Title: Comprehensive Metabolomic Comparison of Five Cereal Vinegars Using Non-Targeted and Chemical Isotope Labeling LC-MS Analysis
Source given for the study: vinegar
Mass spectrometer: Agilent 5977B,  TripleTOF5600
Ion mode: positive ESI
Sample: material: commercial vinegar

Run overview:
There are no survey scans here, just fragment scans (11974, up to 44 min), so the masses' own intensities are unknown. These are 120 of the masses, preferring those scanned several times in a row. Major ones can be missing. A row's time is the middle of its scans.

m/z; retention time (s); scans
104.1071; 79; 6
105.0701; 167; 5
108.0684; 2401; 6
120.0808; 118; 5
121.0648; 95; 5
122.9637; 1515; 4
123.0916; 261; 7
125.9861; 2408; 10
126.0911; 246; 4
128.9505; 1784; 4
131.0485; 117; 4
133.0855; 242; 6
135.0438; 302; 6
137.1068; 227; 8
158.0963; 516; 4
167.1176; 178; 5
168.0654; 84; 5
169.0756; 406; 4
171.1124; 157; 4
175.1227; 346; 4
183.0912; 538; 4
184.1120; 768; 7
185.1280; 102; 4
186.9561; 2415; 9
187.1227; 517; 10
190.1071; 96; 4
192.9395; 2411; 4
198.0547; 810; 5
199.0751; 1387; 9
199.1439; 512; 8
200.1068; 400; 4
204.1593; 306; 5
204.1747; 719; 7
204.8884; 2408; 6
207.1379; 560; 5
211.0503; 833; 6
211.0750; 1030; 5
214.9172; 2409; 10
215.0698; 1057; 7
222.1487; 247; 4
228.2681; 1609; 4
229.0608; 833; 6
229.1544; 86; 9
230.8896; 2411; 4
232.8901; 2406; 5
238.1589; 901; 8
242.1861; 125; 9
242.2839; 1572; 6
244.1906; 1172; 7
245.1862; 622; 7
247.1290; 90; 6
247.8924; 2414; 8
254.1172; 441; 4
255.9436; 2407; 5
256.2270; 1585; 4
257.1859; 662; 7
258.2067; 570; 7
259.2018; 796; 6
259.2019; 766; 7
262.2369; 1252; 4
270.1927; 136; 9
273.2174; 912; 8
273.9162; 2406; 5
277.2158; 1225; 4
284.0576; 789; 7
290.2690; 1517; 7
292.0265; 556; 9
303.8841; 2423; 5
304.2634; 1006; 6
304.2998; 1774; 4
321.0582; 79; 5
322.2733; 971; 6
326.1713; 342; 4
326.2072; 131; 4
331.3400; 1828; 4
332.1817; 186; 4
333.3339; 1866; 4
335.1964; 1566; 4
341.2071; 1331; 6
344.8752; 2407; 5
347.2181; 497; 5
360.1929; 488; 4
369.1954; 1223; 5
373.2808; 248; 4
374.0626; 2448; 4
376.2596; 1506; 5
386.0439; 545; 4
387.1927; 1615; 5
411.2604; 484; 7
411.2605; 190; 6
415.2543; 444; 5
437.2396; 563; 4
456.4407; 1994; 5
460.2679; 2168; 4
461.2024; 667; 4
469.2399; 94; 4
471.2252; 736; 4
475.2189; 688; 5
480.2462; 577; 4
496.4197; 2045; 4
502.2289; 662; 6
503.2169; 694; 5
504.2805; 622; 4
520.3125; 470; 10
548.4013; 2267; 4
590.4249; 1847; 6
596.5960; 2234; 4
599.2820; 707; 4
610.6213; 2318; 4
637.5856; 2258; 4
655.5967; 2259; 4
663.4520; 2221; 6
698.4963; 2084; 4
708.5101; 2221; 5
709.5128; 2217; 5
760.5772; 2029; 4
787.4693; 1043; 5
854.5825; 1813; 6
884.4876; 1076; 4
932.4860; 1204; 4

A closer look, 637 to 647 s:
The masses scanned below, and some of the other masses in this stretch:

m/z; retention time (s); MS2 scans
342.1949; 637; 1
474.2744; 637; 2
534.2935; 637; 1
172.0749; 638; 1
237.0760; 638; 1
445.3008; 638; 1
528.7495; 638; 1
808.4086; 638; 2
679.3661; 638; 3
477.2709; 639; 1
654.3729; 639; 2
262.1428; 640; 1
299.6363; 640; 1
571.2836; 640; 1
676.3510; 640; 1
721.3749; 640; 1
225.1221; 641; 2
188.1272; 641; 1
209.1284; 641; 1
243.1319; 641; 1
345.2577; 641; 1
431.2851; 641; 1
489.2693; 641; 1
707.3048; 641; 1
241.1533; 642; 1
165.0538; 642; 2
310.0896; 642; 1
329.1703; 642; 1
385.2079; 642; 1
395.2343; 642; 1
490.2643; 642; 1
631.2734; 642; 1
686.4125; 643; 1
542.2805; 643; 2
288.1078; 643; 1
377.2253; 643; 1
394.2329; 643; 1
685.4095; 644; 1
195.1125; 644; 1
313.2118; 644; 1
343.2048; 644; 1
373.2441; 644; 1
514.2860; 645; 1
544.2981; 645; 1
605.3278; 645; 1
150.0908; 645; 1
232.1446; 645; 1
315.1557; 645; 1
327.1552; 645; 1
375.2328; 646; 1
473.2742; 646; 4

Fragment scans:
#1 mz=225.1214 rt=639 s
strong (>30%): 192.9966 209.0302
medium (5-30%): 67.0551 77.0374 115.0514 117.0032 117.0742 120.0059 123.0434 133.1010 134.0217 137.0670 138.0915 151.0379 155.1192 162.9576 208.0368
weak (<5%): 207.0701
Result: Small ions: 155.1192 C8H15N2O+, 67.0551 C5H7+.

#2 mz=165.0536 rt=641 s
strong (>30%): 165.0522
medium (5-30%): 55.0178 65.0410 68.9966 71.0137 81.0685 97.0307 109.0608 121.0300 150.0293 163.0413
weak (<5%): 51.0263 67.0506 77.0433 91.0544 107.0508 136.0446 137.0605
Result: Mass differences fit C2H2O3 to 91.0544. Small ions: 91.0544 C7H7+, 71.0137 C3H3O2+, 55.0178 C3H3O+.

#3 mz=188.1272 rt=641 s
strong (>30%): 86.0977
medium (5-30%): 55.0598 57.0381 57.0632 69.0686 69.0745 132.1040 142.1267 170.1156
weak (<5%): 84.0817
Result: Tentative composition C9H18NO3+. This spectrum alone may not be enough to confirm it.
Candidates for C9H17NO3 [M+H]+, with the chance of each: 0.12 4-methyl-2-(propanoylamino)pentanoic acid, CCC(=O)NC(CC(C)C)C(=O)O; 0.88 other
Peak assignments: 84.0817: C5H10N+; 86.0977: C5H12N+

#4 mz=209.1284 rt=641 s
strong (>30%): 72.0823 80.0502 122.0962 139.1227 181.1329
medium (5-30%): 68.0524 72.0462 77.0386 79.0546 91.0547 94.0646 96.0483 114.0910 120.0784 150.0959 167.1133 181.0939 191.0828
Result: Composition C11H17N2O2+; not identified further. Likely class: Organooxygen compounds.
Peak assignments: 77.0386: C6H5+; 79.0546: C6H7+; 80.0502: C5H6N+; 91.0547: C7H7+; 94.0646: C6H8N+; 114.0910: C6H12NO+; 122.0962: C8H12N+; 139.1227: C8H15N2+; 181.1329: C10H17N2O+

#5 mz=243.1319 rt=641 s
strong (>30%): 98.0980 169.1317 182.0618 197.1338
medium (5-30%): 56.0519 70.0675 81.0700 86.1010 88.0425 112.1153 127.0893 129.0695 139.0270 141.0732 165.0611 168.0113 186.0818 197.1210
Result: Mass differences fit C2H2O3 to 169.1317.

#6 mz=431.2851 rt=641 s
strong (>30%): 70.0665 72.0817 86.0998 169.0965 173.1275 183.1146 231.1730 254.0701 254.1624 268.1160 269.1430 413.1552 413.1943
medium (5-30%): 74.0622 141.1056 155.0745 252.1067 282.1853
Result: Small ions: 72.0817 C4H10N+.

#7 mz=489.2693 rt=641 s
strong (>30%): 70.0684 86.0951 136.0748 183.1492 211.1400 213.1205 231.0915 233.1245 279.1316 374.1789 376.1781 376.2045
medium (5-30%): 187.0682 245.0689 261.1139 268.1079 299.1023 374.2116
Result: Unassigned.

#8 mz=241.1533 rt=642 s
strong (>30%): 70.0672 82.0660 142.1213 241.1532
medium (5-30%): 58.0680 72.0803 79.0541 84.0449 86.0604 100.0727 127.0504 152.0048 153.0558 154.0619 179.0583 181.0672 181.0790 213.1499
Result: Small ions: 86.0604 C4H8NO+, 84.0449 C4H6NO+, 79.0541 C6H7+, 72.0803 C4H10N+.

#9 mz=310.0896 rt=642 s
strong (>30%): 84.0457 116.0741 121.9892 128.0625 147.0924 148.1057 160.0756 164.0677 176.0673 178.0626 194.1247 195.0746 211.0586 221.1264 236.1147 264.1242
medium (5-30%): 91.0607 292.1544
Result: Composition C12H17NNaO7+; not identified further. This ion alone may not settle the call.

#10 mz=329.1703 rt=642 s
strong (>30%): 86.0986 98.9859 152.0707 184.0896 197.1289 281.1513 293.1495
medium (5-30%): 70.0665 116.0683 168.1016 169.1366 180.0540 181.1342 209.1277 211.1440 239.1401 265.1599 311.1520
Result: Tentative formulas, best first: C15H25N2O6+ 0.26. Mass differences fit 2 H2O to 293.1495, C5H8O4 to 197.1289.

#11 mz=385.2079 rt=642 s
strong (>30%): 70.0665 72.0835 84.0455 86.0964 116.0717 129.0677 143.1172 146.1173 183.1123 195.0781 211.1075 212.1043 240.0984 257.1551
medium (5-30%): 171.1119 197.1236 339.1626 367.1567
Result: Small ions: 116.0717 C5H10NO2+, 86.0964 C5H12N+, 84.0455 C4H6NO+.

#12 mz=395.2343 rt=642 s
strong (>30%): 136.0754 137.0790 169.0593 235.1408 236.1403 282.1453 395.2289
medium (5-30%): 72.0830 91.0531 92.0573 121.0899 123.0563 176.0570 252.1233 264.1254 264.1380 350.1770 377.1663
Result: Tentative composition C20H32N3O5+. What was isolated is the M+1 isotope of that ion.

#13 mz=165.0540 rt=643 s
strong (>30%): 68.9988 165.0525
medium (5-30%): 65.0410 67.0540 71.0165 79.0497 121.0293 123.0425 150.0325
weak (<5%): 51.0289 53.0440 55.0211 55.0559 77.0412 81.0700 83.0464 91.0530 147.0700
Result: Small ions: 81.0700 C6H9+, 67.0540 C5H7+.

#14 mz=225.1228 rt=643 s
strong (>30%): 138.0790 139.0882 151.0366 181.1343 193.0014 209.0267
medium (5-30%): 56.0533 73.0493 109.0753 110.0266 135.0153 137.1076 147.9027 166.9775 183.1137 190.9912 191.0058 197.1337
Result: Tentative composition C11H17N2O3+. Much of the strong signal is not assigned to this ion.

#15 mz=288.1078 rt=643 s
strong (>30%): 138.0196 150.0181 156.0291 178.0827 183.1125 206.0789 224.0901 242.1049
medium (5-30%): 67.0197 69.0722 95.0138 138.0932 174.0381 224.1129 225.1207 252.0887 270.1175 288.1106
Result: Likely formula C12H17NO7 ([M+H]+, ion C12H18NO7+). Likely class: Carboxylic acids and derivatives.
Peak assignments: 95.0138: C5H3O2+; 138.0196: C6H4NO3+; 150.0181: C7H4NO3+; 156.0291: C6H6NO4+; 252.0887: C12H14NO5+; 288.1106: C12H18NO7+ precursor

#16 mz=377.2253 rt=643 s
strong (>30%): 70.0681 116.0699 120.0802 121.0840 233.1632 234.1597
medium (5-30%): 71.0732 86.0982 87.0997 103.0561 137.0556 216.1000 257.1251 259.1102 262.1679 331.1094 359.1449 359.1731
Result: Likely formula C20H29N3O4 ([M+H]+, ion C20H30N3O4+). What was isolated is the M+1 isotope of that ion.

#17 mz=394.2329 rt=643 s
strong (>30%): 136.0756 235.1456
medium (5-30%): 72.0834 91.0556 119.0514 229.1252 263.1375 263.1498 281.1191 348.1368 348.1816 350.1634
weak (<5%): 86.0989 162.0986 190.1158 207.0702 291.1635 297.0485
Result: Likely formula C20H31N3O5 ([M+H]+, ion C20H32N3O5+).
Candidates for C20H31N3O5 [M+H]+, with the chance of each: 0.18 Tyr-Val-Leu, CC(C)CC(NC(=O)C(NC(=O)C(N)Cc1ccc(O)cc1)C(C)C)C(=O)O; 0.12 Tyr-Val-Ile, CCC(C)C(NC(=O)C(NC(=O)C(N)Cc1ccc(O)cc1)C(C)C)C(=O)O; 0.05 Val-Tyr-Leu, CC(C)CC(NC(=O)C(Cc1ccc(O)cc1)NC(=O)C(N)C(C)C)C(=O)O; 0.04 Val-Tyr-Ile, CCC(C)C(NC(=O)C(Cc1ccc(O)cc1)NC(=O)C(N)C(C)C)C(=O)O; 0.61 other
Peak assignments: 136.0756: C8H10NO+; 235.1456: C13H19N2O2+; 348.1816: C19H26NO5+

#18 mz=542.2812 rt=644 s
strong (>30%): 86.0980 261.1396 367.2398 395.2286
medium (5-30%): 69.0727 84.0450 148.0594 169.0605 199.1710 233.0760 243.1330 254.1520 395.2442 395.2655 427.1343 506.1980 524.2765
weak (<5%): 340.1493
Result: Likely formula C24H39N5O9 ([M+H]+, ion C24H40N5O9+).
Peak assignments: 84.0450: C4H6NO+; 169.0605: C7H9N2O3+; 199.1710: C12H23O2+; 261.1396: C18H17N2+; 340.1493: C15H22N3O6+; 367.2398: C23H31N2O2+

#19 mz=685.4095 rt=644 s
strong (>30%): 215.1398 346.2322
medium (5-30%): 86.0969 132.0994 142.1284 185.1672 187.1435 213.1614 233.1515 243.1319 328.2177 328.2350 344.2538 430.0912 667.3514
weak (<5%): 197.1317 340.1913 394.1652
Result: Tentatively Ser-Ile-Leu, CCC(C)C(NC(=O)C(N)CO)C(=O)NC(CC(C)C)C(=O)O or a related isomer (C15H29N3O5, [2M+Na]+). Likely class: Carboxylic acids and derivatives. This ion alone may not settle the call.
Peak assignments: 86.0969: C5H12N+; 187.1435: C9H19N2O2+; 328.2177: C11H30N5O6+

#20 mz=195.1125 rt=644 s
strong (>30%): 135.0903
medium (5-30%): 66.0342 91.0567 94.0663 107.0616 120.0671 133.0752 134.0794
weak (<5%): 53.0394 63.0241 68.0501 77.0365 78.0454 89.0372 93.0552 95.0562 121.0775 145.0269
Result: Tentative composition C10H15N2O2+. This spectrum alone may not be enough to confirm it.

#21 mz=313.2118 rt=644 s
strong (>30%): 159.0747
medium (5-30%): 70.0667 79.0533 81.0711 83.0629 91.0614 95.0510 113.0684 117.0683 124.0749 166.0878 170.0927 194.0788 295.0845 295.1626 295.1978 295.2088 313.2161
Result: Likely formula C16H28N2O4 ([M+H]+, ion C16H29N2O4+).

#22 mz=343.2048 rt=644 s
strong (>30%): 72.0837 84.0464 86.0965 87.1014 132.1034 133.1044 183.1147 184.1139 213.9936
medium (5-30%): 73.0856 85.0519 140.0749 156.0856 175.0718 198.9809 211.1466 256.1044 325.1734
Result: Small ions: 86.0965 C5H12N+.

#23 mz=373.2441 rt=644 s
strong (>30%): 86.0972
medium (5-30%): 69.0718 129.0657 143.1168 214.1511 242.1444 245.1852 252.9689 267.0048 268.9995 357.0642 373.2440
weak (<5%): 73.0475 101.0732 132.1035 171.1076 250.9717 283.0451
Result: Likely formula C17H32N4O5 ([M+H]+, ion C17H33N4O5+).
Candidates for C17H32N4O5 [M+H]+, with the chance of each: 0.05 Gln-Ile-Leu, CCC(C)C(NC(=O)C(N)CCC(N)=O)C(=O)NC(CC(C)C)C(=O)O; 0.05 Gln-Ile-Ile, CCC(C)C(NC(=O)C(NC(=O)C(N)CCC(N)=O)C(C)CC)C(=O)O; 0.03 Leu-Gln-Ile, CCC(C)C(NC(=O)C(CCC(N)=O)NC(=O)C(N)CC(C)C)C(=O)O; 0.87 other
Peak assignments: 86.0972: C5H12N+; 129.0657: C5H9N2O2+; 245.1852: C12H25N2O3+; 373.2440: C17H33N4O5+ precursor

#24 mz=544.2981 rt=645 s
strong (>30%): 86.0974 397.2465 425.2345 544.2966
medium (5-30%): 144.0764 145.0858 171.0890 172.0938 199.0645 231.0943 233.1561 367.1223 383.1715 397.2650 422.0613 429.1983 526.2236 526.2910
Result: Mass differences fit H2O to 526.2910. Small ions: 144.0764 C5H10N3O2+, 86.0974 C5H12N+.

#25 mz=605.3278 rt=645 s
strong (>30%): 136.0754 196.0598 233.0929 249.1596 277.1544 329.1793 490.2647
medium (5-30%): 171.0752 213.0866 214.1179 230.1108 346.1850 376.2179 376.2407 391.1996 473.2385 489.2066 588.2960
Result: Unknown.

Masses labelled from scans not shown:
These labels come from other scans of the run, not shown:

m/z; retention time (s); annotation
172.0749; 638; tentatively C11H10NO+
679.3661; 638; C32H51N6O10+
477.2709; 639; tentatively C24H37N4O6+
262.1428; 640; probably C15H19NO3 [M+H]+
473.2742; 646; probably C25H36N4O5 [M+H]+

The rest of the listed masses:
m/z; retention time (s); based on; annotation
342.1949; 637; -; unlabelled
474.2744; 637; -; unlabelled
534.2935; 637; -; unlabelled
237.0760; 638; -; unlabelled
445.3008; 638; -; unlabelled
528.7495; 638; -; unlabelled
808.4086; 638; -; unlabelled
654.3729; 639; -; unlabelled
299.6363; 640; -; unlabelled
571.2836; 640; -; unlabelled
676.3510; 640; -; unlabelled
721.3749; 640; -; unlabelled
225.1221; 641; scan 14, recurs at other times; tentatively C11H17N2O3+ (the spectrum may be mixed) (perhaps background, or a peak's tail)
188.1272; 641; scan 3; tentatively C9H18NO3+
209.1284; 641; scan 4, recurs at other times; C11H17N2O2+ (perhaps background, or a peak's tail)
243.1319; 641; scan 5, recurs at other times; unlabelled (perhaps background, or a peak's tail)
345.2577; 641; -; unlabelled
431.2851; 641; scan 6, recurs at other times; unlabelled (perhaps background, or a peak's tail)
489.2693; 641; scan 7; unlabelled
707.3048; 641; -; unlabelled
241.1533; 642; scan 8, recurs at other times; unlabelled (perhaps background, or a peak's tail)
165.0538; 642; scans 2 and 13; unlabelled
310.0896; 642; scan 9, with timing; probably [M+Na]+ of the molecule that gives 288.1078 (C12H17NO7)
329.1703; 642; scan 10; unlabelled
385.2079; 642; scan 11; unlabelled
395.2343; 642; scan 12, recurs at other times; perhaps an isotope peak of C20H32N3O5+ (perhaps background, or a peak's tail)
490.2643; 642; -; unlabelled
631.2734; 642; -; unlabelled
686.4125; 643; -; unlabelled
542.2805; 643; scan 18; probably C24H39N5O9 [M+H]+
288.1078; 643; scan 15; probably C12H17NO7 [M+H]+
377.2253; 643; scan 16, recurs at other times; perhaps an isotope peak of C20H30N3O4+ (perhaps background, or a peak's tail)
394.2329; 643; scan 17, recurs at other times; probably C20H31N3O5 [M+H]+ (perhaps background, or a peak's tail)
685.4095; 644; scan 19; tentatively Ser-Ile-Leu or an isomer, C15H29N3O5 [2M+Na]+
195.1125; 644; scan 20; tentatively C10H15N2O2+
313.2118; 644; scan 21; probably C16H28N2O4 [M+H]+
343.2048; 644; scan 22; unlabelled
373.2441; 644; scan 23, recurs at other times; probably C17H32N4O5 [M+H]+ (perhaps background, or a peak's tail)
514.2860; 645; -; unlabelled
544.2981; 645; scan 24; unlabelled
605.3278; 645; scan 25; unlabelled
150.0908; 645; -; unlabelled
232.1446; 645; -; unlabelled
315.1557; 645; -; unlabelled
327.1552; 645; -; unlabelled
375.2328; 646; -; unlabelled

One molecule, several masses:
- At 643 s, 2 masses probably come from one molecule, C12H17NO7: 288.1078 [M+H]+ and 310.0896 [M+Na]+.